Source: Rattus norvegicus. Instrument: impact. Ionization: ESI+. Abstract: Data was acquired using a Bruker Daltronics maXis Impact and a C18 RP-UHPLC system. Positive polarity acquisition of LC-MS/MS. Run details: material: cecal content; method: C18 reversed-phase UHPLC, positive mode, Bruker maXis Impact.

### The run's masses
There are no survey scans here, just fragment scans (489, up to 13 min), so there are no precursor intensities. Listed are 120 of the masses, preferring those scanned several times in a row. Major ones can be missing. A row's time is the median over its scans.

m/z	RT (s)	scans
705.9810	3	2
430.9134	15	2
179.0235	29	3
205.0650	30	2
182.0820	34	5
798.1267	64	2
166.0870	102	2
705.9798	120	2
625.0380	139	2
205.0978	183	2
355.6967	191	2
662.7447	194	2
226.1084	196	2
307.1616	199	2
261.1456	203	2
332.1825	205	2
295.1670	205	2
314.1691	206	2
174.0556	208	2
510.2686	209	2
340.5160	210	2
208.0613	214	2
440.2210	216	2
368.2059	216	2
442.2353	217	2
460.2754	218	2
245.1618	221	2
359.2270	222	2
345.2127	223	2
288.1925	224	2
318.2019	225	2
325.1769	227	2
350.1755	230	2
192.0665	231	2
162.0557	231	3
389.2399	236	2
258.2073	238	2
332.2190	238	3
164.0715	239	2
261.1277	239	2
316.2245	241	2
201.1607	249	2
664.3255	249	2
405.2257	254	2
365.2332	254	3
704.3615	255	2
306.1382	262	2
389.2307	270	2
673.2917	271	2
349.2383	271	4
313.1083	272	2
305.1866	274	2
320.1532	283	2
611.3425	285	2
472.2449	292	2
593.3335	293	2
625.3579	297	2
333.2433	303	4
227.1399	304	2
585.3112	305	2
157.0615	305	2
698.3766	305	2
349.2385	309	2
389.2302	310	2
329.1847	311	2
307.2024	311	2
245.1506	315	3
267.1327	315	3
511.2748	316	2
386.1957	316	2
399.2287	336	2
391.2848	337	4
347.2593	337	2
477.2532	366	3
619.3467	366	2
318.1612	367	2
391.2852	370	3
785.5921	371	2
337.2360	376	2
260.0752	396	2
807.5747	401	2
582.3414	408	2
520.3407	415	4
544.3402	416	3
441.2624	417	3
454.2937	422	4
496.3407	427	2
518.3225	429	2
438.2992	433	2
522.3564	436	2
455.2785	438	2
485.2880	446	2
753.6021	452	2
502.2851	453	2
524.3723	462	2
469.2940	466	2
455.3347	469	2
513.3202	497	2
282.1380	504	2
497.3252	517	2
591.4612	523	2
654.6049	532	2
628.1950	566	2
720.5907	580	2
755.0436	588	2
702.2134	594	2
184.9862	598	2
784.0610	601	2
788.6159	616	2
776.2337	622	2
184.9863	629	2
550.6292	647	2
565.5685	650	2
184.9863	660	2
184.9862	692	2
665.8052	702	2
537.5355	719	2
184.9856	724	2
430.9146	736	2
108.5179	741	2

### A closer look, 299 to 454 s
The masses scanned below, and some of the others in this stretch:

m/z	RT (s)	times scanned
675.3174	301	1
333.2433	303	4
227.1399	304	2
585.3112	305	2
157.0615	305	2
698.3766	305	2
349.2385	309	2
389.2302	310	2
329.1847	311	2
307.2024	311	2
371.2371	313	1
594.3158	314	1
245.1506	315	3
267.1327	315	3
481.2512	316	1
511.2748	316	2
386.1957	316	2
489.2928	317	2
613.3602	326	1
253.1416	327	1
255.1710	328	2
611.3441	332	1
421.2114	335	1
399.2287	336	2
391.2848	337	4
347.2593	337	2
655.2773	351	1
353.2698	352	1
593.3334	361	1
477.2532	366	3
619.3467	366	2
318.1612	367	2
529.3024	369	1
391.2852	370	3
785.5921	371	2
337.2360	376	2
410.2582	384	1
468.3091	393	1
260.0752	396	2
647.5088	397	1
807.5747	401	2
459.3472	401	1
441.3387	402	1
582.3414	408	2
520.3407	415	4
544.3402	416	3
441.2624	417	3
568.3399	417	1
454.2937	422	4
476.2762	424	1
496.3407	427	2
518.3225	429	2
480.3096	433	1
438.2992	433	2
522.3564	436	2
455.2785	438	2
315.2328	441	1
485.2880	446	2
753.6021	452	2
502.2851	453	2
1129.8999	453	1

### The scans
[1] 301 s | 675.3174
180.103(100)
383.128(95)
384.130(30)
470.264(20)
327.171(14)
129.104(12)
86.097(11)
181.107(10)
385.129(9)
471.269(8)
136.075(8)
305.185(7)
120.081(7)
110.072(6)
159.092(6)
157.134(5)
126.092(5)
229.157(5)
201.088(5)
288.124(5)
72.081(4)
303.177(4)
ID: Fragments with one fitting formula: 159.092 C10H11N2+, 157.134 C8H17N2O+, 126.092 C7H12NO+, 120.081 C8H10N+, 86.097 C5H12N+.

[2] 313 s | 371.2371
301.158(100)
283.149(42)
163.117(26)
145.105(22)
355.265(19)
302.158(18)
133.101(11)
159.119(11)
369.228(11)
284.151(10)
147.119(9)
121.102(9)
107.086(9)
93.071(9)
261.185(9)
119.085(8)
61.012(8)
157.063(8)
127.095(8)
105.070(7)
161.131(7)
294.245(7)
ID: Fragments with one fitting formula: 133.101 C10H13+, 121.102 C9H13+, 119.085 C9H11+, 107.086 C8H11+, 105.070 C8H9+, 93.071 C7H9+. Tentative formulas, best first: C19H35N2O3S+ 0.11.

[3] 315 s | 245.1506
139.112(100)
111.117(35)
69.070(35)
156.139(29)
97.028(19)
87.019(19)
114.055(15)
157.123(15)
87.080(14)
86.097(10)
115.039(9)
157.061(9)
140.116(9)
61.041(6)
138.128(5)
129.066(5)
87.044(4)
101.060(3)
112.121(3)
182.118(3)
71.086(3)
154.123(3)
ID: Tentatively 2-(carbamoylcarbamoyl)-2-ethyl-3-methylhexanoic acid, CCCC(C)C(CC)(C(=O)O)C(=O)NC(N)=O (C11H20N2O4, [M+H]+). Confidence 0.63. Class: Carboxylic acids and derivatives.
Peak assignments: 69.070 = C5H9+ (loss of C6H12N2O4); 86.097 = C5H12N+ (loss of C6H9NO4); 87.019 = C2H3N2O2+ (loss of C9H18O2); 87.080 = C5H11O+ (loss of C6H10N2O3); 97.028 = C5H5O2+ (loss of C6H16N2O2); 111.117 = C8H15+ (loss of C3H6N2O4); 114.055 = C5H8NO2+ (loss of C6H13NO2); 115.039 = C5H7O3+ (loss of C6H14N2O); 129.066 = C5H9N2O2+ (loss of C6H12O2); 138.128 = C9H16N+ (loss of C2H5NO4); 139.112 = C9H15O+ (loss of C2H6N2O3); 156.139 = C9H18NO+ (loss of C2H3NO3); 157.061 = C6H9N2O3+ (loss of C5H12O); 157.123 = C9H17O2+ (loss of C2H4N2O2)
Structure candidates for C11H20N2O4 [M+H]+, most likely first: 2-(carbamoylcarbamoyl)-2-ethyl-3-methylhexanoic acid, CCCC(C)C(CC)(C(=O)O)C(=O)NC(N)=O (0.63); something else (0.37)

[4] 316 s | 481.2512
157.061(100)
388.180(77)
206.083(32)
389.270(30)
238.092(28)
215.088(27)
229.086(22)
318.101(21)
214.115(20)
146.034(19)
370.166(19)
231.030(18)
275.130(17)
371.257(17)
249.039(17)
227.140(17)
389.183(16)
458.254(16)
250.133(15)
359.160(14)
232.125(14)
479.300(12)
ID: Fragments with one fitting formula: 157.061 C6H9N2O3+.

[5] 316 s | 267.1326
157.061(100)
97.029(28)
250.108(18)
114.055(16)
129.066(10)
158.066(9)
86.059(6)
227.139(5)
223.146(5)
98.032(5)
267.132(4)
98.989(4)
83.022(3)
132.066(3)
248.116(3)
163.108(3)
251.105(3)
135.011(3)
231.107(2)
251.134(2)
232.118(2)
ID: Comes out with scan 3, and together they fit one molecule, C11H20N2O4, as [M+H]+ there and [M+Na]+ here. Tentatively 2-(carbamoylcarbamoyl)-2-ethyl-3-methylhexanoic acid, CCCC(C)C(CC)(C(=O)O)C(=O)NC(N)=O (C11H20N2O4, [M+Na]+). Confidence 0.61. Class: Carboxylic acids and derivatives. This ion alone may not settle the call.
Peak assignments: 97.029 = C5H5O2+ (loss of C6H15N2NaO2); 114.055 = C5H8NO2+ (loss of C6H12NNaO2); 129.066 = C5H9N2O2+ (loss of C6H11NaO2); 157.061 = C6H9N2O3+ (loss of C5H11NaO); 227.139 = C11H19N2O3+ (loss of HNaO); 267.132 = precursor

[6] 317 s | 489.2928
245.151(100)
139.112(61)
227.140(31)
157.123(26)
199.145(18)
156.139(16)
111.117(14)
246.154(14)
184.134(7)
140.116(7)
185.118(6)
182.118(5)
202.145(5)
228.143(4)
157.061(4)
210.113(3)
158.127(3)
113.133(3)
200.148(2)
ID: Comes out with scan 3, and together they fit one molecule, C11H20N2O4, as [M+H]+ there and [2M+H]+ here. So this ion is probably C22H41N4O8+.
Peak assignments: 111.117 = C8H15+; 139.112 = C9H15O+; 156.139 = C9H18NO+; 157.061 = C6H9N2O3+; 157.123 = C9H17O2+; 182.118 = C10H16NO2+; 184.134 = C10H18NO2+; 185.118 = C10H17O3+; 199.145 = C10H19N2O2+; 202.145 = C10H20NO3+; 227.140 = C11H19N2O3+; 245.151 = C11H21N2O4+

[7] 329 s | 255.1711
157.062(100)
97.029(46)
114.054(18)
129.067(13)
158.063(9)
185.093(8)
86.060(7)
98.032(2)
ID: Ion C13H23N2O3+, likely [M+H]+ of C13H22N2O3; structure open. Confidence 0.97. Class: Diazines.
Peak assignments: 86.060 = C4H8NO+ (loss of C9H15NO2); 97.029 = C5H5O2+ (loss of C8H18N2O); 114.054 = C5H8NO2+ (loss of C8H15NO); 129.067 = C5H9N2O2+ (loss of C8H14O); 157.062 = C6H9N2O3+ (loss of C7H14); 185.093 = C8H13N2O3+ (loss of C5H10)

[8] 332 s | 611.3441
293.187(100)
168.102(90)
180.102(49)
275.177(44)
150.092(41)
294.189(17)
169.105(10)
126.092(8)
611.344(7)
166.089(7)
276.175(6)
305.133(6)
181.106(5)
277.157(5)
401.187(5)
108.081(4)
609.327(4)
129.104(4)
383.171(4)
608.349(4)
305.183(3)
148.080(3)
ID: Ion C33H47N4O7+, likely [M+H]+ of C33H46N4O7; structure open. Confidence 0.84. Class: Tetrapyrroles and derivatives.
Peak assignments: 126.092 = C7H12NO+; 150.092 = C9H12NO+; 168.102 = C9H14NO2+; 180.102 = C10H14NO2+; 275.177 = C16H23N2O2+; 276.175 = C20H22N+; 293.187 = C16H25N2O3+; 305.133 = C24H17+; 611.344 = precursor

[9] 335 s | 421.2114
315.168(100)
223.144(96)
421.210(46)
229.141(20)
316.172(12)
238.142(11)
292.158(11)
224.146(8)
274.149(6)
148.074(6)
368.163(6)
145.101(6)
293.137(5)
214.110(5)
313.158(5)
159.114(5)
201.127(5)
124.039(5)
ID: Ion C23H30N2NaO4+, likely [M+Na]+ of C23H30N2O4; structure open. This ion alone may not settle the call. Confidence 0.89.
Peak assignments: 124.039 = C6H6NO2+; 145.101 = C11H13+; 148.074 = C7H11NNaO+; 159.114 = C7H15N2O2+; 201.127 = C12H18NaO+; 223.144 = C12H19N2O2+ (loss of C11H11NaO2); 229.141 = C10H22NaO4+ (loss of C13H8N2); 238.142 = C11H21NNaO3+ (loss of C12H9NO); 292.158 = C19H20N2O+•; 313.158 = C21H22NaO+ (loss of C2H8N2O3); 315.168 = C16H24N2NaO3+ (loss of C7H6O); 421.210 = precursor

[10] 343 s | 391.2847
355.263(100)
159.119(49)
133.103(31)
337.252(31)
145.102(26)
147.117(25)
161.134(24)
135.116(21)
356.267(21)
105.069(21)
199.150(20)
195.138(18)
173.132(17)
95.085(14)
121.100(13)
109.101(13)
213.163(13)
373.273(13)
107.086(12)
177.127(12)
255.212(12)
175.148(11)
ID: Ion C24H39O4+, likely [M+H]+ of C24H38O4; structure open. Confidence 0.80. Class: Steroids and steroid derivatives.
Peak assignments: 95.085 = C7H11+; 105.069 = C8H9+; 107.086 = C8H11+; 109.101 = C8H13+; 145.102 = C11H13+; 147.117 = C11H15+; 173.132 = C13H17+; 175.148 = C13H19+; 177.127 = C12H17O+; 195.138 = C12H19O2+ (loss of C12H20O2); 255.212 = C19H27+ (loss of C5H12O4); 337.252 = C24H33O+ (loss of 3 H2O); 355.263 = C24H35O2+ (loss of 2 H2O); 373.273 = C24H37O3+ (loss of H2O)
Structure candidates, most likely first: CC(CCC(=O)O)C1CCC2C3CC(=O)C4CC(O)CCC4(C)C3CCC12C as [M+H]+ (0.16); 3beta,7beta-Dihydroxychol-5-en-24-oic Acid, CC(CCC(=O)O)C1CCC2C3C(O)C=C4CC(O)CCC4(C)C3CCC12C as [M+H]+ (0.06); Muricholic acid, CC(CCC(=O)O)C1CCC2C3C(O)C(O)C4CC(O)CCC4(C)C3CCC12C as [M+H-H2O]+ (0.04); 12alpha-hydroxy-3-oxo-5beta-cholan-24-oate, CC(CCC(=O)O)C1CCC2C3CCC4CC(=O)CCC4(C)C3CC(O)C12C as [M+H]+ (0.04); something else (0.70)

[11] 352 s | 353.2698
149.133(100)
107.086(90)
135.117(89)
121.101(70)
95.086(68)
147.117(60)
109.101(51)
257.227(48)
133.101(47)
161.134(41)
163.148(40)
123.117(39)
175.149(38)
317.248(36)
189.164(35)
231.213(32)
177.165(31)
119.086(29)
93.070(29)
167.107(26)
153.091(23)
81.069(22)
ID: Ion C21H37O4+, likely [M+H]+ of C21H36O4; structure open. Confidence 0.85.
Peak assignments: 81.069 = C6H9+; 93.070 = C7H9+; 95.086 = C7H11+; 107.086 = C8H11+; 109.101 = C8H13+; 119.086 = C9H11+; 121.101 = C9H13+; 123.117 = C9H15+; 133.101 = C10H13+; 135.117 = C10H15+; 147.117 = C11H15+; 149.133 = C11H17+; 153.091 = C9H13O2+; 163.148 = C12H19+ (loss of C9H18O4); 167.107 = C10H15O2+ (loss of C11H22O2); 175.149 = C13H19+ (loss of C8H18O4); 177.165 = C13H21+ (loss of C8H16O4); 189.164 = C14H21+ (loss of C7H16O4); 257.227 = C19H29+; 317.248 = C21H33O2+ (loss of 2 H2O)

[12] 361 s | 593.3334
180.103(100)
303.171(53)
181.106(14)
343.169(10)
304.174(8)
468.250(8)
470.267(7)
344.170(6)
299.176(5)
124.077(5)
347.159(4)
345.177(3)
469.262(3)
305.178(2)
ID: Tentatively Urobilinogen, CCC1=C(C)C(Cc2[nH]c(Cc3[nH]c(CC4NC(=O)C(C)=C4CC)c(C)c3CCC(=O)O)c(CCC(=O)O)c2C)NC1=O (C33H44N4O6, [M+H]+). Confidence 0.65. Class: Tetrapyrroles and derivatives.
Peak assignments: 124.077 = C7H10NO+; 180.103 = C10H14NO2+; 299.176 = C18H23N2O2+; 303.171 = C17H23N2O3+; 468.250 = C26H34N3O5+ (loss of C7H11NO)
Structure candidates for C33H44N4O6 [M+H]+, most likely first: Urobilinogen, CCC1=C(C)C(Cc2[nH]c(Cc3[nH]c(CC4NC(=O)C(C)=C4CC)c(C)c3CCC(=O)O)c(CCC(=O)O)c2C)NC1=O (0.65); CCC1=C(C)C(Cc2[nH]c(Cc3[nH]c(CC4NC(=O)C(CC)=C4C)c(C)c3CCC(=O)O)c(CCC(=O)O)c2C)NC1=O (0.06); something else (0.29)

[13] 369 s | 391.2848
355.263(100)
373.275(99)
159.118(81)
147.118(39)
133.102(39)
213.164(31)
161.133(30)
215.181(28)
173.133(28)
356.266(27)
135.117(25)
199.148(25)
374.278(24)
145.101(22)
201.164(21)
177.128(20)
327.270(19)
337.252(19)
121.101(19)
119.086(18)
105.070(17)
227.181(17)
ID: Composition C24H39O4+; not identified further. Confidence 1.00. Class: Steroids and steroid derivatives. May be an in-source fragment.
Peak assignments: 105.070 = C8H9+; 119.086 = C9H11+; 121.101 = C9H13+; 133.102 = C10H13+; 135.117 = C10H15+; 145.101 = C11H13+; 147.118 = C11H15+; 159.118 = C12H15+; 161.133 = C12H17+; 173.133 = C13H17+; 177.128 = C12H17O+; 199.148 = C15H19+ (loss of C9H20O4); 201.164 = C15H21+ (loss of C9H18O4); 213.164 = C16H21+ (loss of C8H18O4); 215.181 = C16H23+ (loss of C8H16O4); 327.270 = C23H35O+ (loss of CH2O2 + H2O); 337.252 = C24H33O+ (loss of 3 H2O); 355.263 = C24H35O2+ (loss of 2 H2O); 373.275 = C24H37O3+ (loss of H2O)

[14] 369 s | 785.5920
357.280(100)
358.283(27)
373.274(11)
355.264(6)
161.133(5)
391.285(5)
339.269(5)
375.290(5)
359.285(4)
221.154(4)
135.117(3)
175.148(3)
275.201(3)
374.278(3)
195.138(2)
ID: Composition C48H81O8+; not identified further. Confidence 1.00. Class: Steroids and steroid derivatives.
Peak assignments: 161.133 = C12H17+; 339.269 = C24H35O+; 355.264 = C24H35O2+; 357.280 = C24H37O2+; 373.274 = C24H37O3+; 375.290 = C24H39O3+; 391.285 = C24H39O4+

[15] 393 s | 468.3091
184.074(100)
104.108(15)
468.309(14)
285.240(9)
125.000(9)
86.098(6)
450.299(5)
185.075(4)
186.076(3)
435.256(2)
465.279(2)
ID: [M+H]+ of LPC 14:0, C22H46NO7P (rule-based lipid annotation). Branching and the place of the chain on the backbone are not determined.
Peak assignments: 104.108 = C5H14NO+; 125.000 = C2H6O4P+; 184.074 = C5H15NO4P+; 450.299 = C22H45NO6P+ (loss of H2O); 468.309 = precursor

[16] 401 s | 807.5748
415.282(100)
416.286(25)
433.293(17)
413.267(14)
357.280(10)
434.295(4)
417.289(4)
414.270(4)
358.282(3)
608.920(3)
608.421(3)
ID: Composition C48H80NaO8+; not identified further. Confidence 1.00. Class: Steroids and steroid derivatives.
Peak assignments: 357.280 = C24H37O2+; 413.267 = C24H38NaO4+; 415.282 = C24H40NaO4+; 433.293 = C24H42NaO5+

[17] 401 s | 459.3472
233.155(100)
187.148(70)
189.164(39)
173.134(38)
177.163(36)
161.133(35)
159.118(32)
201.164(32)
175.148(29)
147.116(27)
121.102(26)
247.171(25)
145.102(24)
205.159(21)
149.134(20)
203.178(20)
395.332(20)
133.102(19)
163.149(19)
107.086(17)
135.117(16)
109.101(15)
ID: Ion C29H47O4+, likely [M+H]+ of C29H46O4; structure open. Confidence 0.98. Class: Prenol lipids.
Peak assignments: 107.086 = C8H11+; 109.101 = C8H13+; 121.102 = C9H13+; 133.102 = C10H13+; 135.117 = C10H15+; 145.102 = C11H13+; 149.134 = C11H17+; 159.118 = C12H15+; 161.133 = C12H17+; 163.149 = C12H19+; 187.148 = C14H19+; 189.164 = C14H21+; 201.164 = C15H21+; 205.159 = C14H21O+; 233.155 = C15H21O2+; 247.171 = C16H23O2+; 395.332 = C28H43O+ (loss of CH2O2 + H2O)

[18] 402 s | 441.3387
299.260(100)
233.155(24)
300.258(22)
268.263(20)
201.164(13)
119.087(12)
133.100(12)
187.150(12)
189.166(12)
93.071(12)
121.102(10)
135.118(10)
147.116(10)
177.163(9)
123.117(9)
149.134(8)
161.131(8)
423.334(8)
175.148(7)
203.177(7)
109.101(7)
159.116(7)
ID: Fragments with one fitting formula: 159.116 C12H15+, 135.118 C10H15+, 123.117 C9H15+, 121.102 C9H13+, 119.087 C9H11+, 109.101 C8H13+.

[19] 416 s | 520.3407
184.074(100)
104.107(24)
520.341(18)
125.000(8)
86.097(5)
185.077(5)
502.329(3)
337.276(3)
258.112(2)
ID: Fragments are those of a lysophosphatidylcholine. Mass fits LPC 18:2, C26H50NO7P, as [M+H]+.
Peak assignments: 86.097 = C5H12N+; 104.107 = C5H14NO+; 125.000 = C2H6O4P+; 184.074 = C5H15NO4P+; 520.341 = precursor

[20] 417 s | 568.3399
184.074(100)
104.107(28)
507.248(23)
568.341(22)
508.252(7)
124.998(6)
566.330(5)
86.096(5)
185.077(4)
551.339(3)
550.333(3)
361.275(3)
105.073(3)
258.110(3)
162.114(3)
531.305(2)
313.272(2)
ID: Lipid: LPC 22:6 (C30H50NO7P, [M+H]+). Double-bond position and branching are not determined.
Peak assignments: 104.107 = C5H14NO+; 184.074 = C5H15NO4P+; 568.341 = precursor

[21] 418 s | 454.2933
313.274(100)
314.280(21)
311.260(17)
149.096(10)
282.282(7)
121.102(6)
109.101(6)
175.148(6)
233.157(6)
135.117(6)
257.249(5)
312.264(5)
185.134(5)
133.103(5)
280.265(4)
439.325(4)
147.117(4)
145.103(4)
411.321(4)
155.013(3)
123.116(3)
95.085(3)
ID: Lipid: LPE 16:0 (C21H44NO7P, [M+H]+).
Peak assignments: 109.101 = C8H13+; 121.102 = C9H13+; 135.117 = C10H15+; 149.096 = C10H13O+; 175.148 = C13H19+; 185.134 = C14H17+; 257.249 = C16H33O2+ (loss of C5H12NO5P); 280.265 = C18H34NO+; 311.260 = C19H35O3+; 313.274 = C19H37O3+ (loss of C2H8NO4P)

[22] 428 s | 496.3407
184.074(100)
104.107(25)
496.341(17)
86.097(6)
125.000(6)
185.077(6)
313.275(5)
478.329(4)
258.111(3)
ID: Level 3: LPC 16:0 | C24H50NO7P | [M+H]+. Branching and the place of the chain on the backbone are not determined.
Peak assignments: 86.097 = C5H12N+; 104.107 = C5H14NO+; 125.000 = C2H6O4P+; 184.074 = C5H15NO4P+; 313.275 = C19H37O3+ (loss of C5H14NO4P); 496.341 = precursor

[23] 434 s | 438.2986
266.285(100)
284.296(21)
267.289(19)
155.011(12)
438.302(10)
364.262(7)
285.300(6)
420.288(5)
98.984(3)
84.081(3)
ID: Lipid LPE O-16:1 (C21H44NO6P, [M+H]+), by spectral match. The chain is known only by its carbons and double bonds. Compound class: ether lysophosphatidylethanolamine.
Peak assignments: 84.081 = C5H10N+; 98.984 = H4O4P+; 155.011 = C3H8O5P+; 266.285 = C18H36N+ (loss of C3H9O6P); 284.296 = C18H38NO+ (loss of C3H7O5P); 364.262 = C18H39NO4P+ (loss of C3H6O2); 420.288 = C21H43NO5P+ (loss of H2O); 438.302 = precursor

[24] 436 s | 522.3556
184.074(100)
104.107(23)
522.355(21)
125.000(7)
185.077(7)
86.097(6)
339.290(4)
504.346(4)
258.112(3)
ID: Fragments are those of a lysophosphatidylcholine. Mass fits LPC 18:1, C26H52NO7P, as [M+H]+. Double-bond position and branching are not determined.
Peak assignments: 86.097 = C5H12N+; 104.107 = C5H14NO+; 125.000 = C2H6O4P+; 184.074 = C5H15NO4P+; 522.355 = precursor

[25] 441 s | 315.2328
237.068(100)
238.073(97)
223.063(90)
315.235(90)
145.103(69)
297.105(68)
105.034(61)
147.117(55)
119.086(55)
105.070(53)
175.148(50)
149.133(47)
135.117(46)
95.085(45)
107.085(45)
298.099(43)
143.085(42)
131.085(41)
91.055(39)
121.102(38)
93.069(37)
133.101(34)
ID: Composition C21H31O2+; not identified further.

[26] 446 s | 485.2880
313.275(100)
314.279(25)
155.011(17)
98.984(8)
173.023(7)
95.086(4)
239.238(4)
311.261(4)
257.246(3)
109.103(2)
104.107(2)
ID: C22H45O9P, seen as [M+H]+: LPG 16:0. (lysophosphatidylglycerol).
Peak assignments: 155.011 = C3H8O5P+; 239.238 = C16H31O+; 313.275 = C19H37O3+ (loss of C3H9O6P)

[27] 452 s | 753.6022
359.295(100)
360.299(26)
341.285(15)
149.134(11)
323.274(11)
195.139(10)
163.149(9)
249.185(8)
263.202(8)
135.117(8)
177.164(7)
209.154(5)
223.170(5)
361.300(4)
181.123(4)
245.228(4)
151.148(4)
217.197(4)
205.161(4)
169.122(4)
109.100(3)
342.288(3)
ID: Composition C48H81O6+; not identified further. Confidence 1.00. Class: Steroids and steroid derivatives.
Peak assignments: 135.117 = C10H15+; 149.134 = C11H17+; 163.149 = C12H19+; 177.164 = C13H21+; 181.123 = C11H17O2+; 195.139 = C12H19O2+; 209.154 = C13H21O2+; 223.170 = C14H23O2+; 249.185 = C16H25O2+; 263.202 = C17H27O2+; 323.274 = C24H35+; 341.285 = C24H37O+; 359.295 = C24H39O2+

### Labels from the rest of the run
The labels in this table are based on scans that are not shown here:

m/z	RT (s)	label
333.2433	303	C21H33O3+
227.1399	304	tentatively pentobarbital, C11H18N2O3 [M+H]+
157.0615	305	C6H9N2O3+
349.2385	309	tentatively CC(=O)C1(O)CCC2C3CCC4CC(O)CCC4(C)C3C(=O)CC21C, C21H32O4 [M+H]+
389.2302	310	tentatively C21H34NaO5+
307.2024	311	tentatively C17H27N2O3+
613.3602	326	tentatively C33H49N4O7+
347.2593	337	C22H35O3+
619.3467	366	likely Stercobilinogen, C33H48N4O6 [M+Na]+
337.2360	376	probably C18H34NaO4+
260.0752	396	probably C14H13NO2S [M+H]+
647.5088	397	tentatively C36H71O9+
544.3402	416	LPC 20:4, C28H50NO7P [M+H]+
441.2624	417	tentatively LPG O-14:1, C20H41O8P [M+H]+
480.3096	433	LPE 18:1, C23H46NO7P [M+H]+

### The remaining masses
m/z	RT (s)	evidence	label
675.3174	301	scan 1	unassigned
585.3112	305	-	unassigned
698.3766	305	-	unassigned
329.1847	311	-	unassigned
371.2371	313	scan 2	unassigned
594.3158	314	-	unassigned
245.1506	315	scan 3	tentatively 2-(carbamoylcarbamoyl)-2-ethyl-3-methylhexanoic acid, C11H20N2O4 [M+H]+
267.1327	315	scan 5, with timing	probably [M+Na]+ of the molecule that gives 245.1506 (C11H20N2O4)
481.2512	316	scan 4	unassigned
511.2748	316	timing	probably [2M+Na]+ of the molecule that gives 245.1506 (C11H20N2O4)
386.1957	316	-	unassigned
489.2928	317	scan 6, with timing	probably [2M+H]+ of the molecule that gives 245.1506 (C11H20N2O4)
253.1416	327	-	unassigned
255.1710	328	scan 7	probably C13H22N2O3 [M+H]+
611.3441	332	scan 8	probably C33H46N4O7 [M+H]+
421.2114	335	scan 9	probably C23H30N2O4 [M+Na]+
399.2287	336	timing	probably [M+H]+ of the molecule that gives 421.2114 (C23H30N2O4)
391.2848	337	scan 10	probably C24H38O4 [M+H]+
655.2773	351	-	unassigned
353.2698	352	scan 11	probably C21H36O4 [M+H]+
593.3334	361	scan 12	tentatively Urobilinogen, C33H44N4O6 [M+H]+
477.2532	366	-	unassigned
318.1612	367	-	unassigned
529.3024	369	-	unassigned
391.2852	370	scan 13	C24H39O4+
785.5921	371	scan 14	C48H81O8+
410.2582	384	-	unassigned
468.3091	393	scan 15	LPC 14:0, C22H46NO7P [M+H]+
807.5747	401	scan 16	C48H80NaO8+
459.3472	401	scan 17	probably C29H46O4 [M+H]+
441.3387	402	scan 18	unassigned
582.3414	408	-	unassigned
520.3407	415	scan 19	LPC 18:2, C26H50NO7P [M+H]+
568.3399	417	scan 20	LPC 22:6, C30H50NO7P [M+H]+
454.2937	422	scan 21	LPE 16:0, C21H44NO7P [M+H]+
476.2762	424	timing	probably [M+Na]+ of the molecule that gives 454.2937 (LPE 16:0)
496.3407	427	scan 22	LPC 16:0, C24H50NO7P [M+H]+
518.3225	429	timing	probably [M+Na]+ of the molecule that gives 496.3407 (LPC 16:0)
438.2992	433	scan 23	putatively LPE O-16:1, C21H44NO6P [M+H]+
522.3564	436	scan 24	LPC 18:1, C26H52NO7P [M+H]+
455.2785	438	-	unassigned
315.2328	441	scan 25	probably C21H31O2+
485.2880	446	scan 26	putatively LPG 16:0, C22H45O9P [M+H]+
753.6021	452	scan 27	C48H81O6+
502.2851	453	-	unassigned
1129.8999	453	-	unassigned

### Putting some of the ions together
- At 315 s, 4 masses probably come from one molecule, tentatively 2-(carbamoylcarbamoyl)-2-ethyl-3-methylhexanoic acid (C11H20N2O4): 245.1506 [M+H]+, 267.1327 [M+Na]+, 489.2928 [2M+H]+ and 511.2748 [2M+Na]+.
- At 335 s, 2 masses probably come from one molecule, C23H30N2O4: 421.2114 [M+Na]+ and 399.2287 [M+H]+.
- At 422 s, 2 masses probably come from one molecule, LPE 16:0 (C21H44NO7P): 454.2937 [M+H]+ and 476.2762 [M+Na]+.
- At 427 s, 2 masses probably come from one molecule, LPC 16:0 (C24H50NO7P): 496.3407 [M+H]+ and 518.3225 [M+Na]+.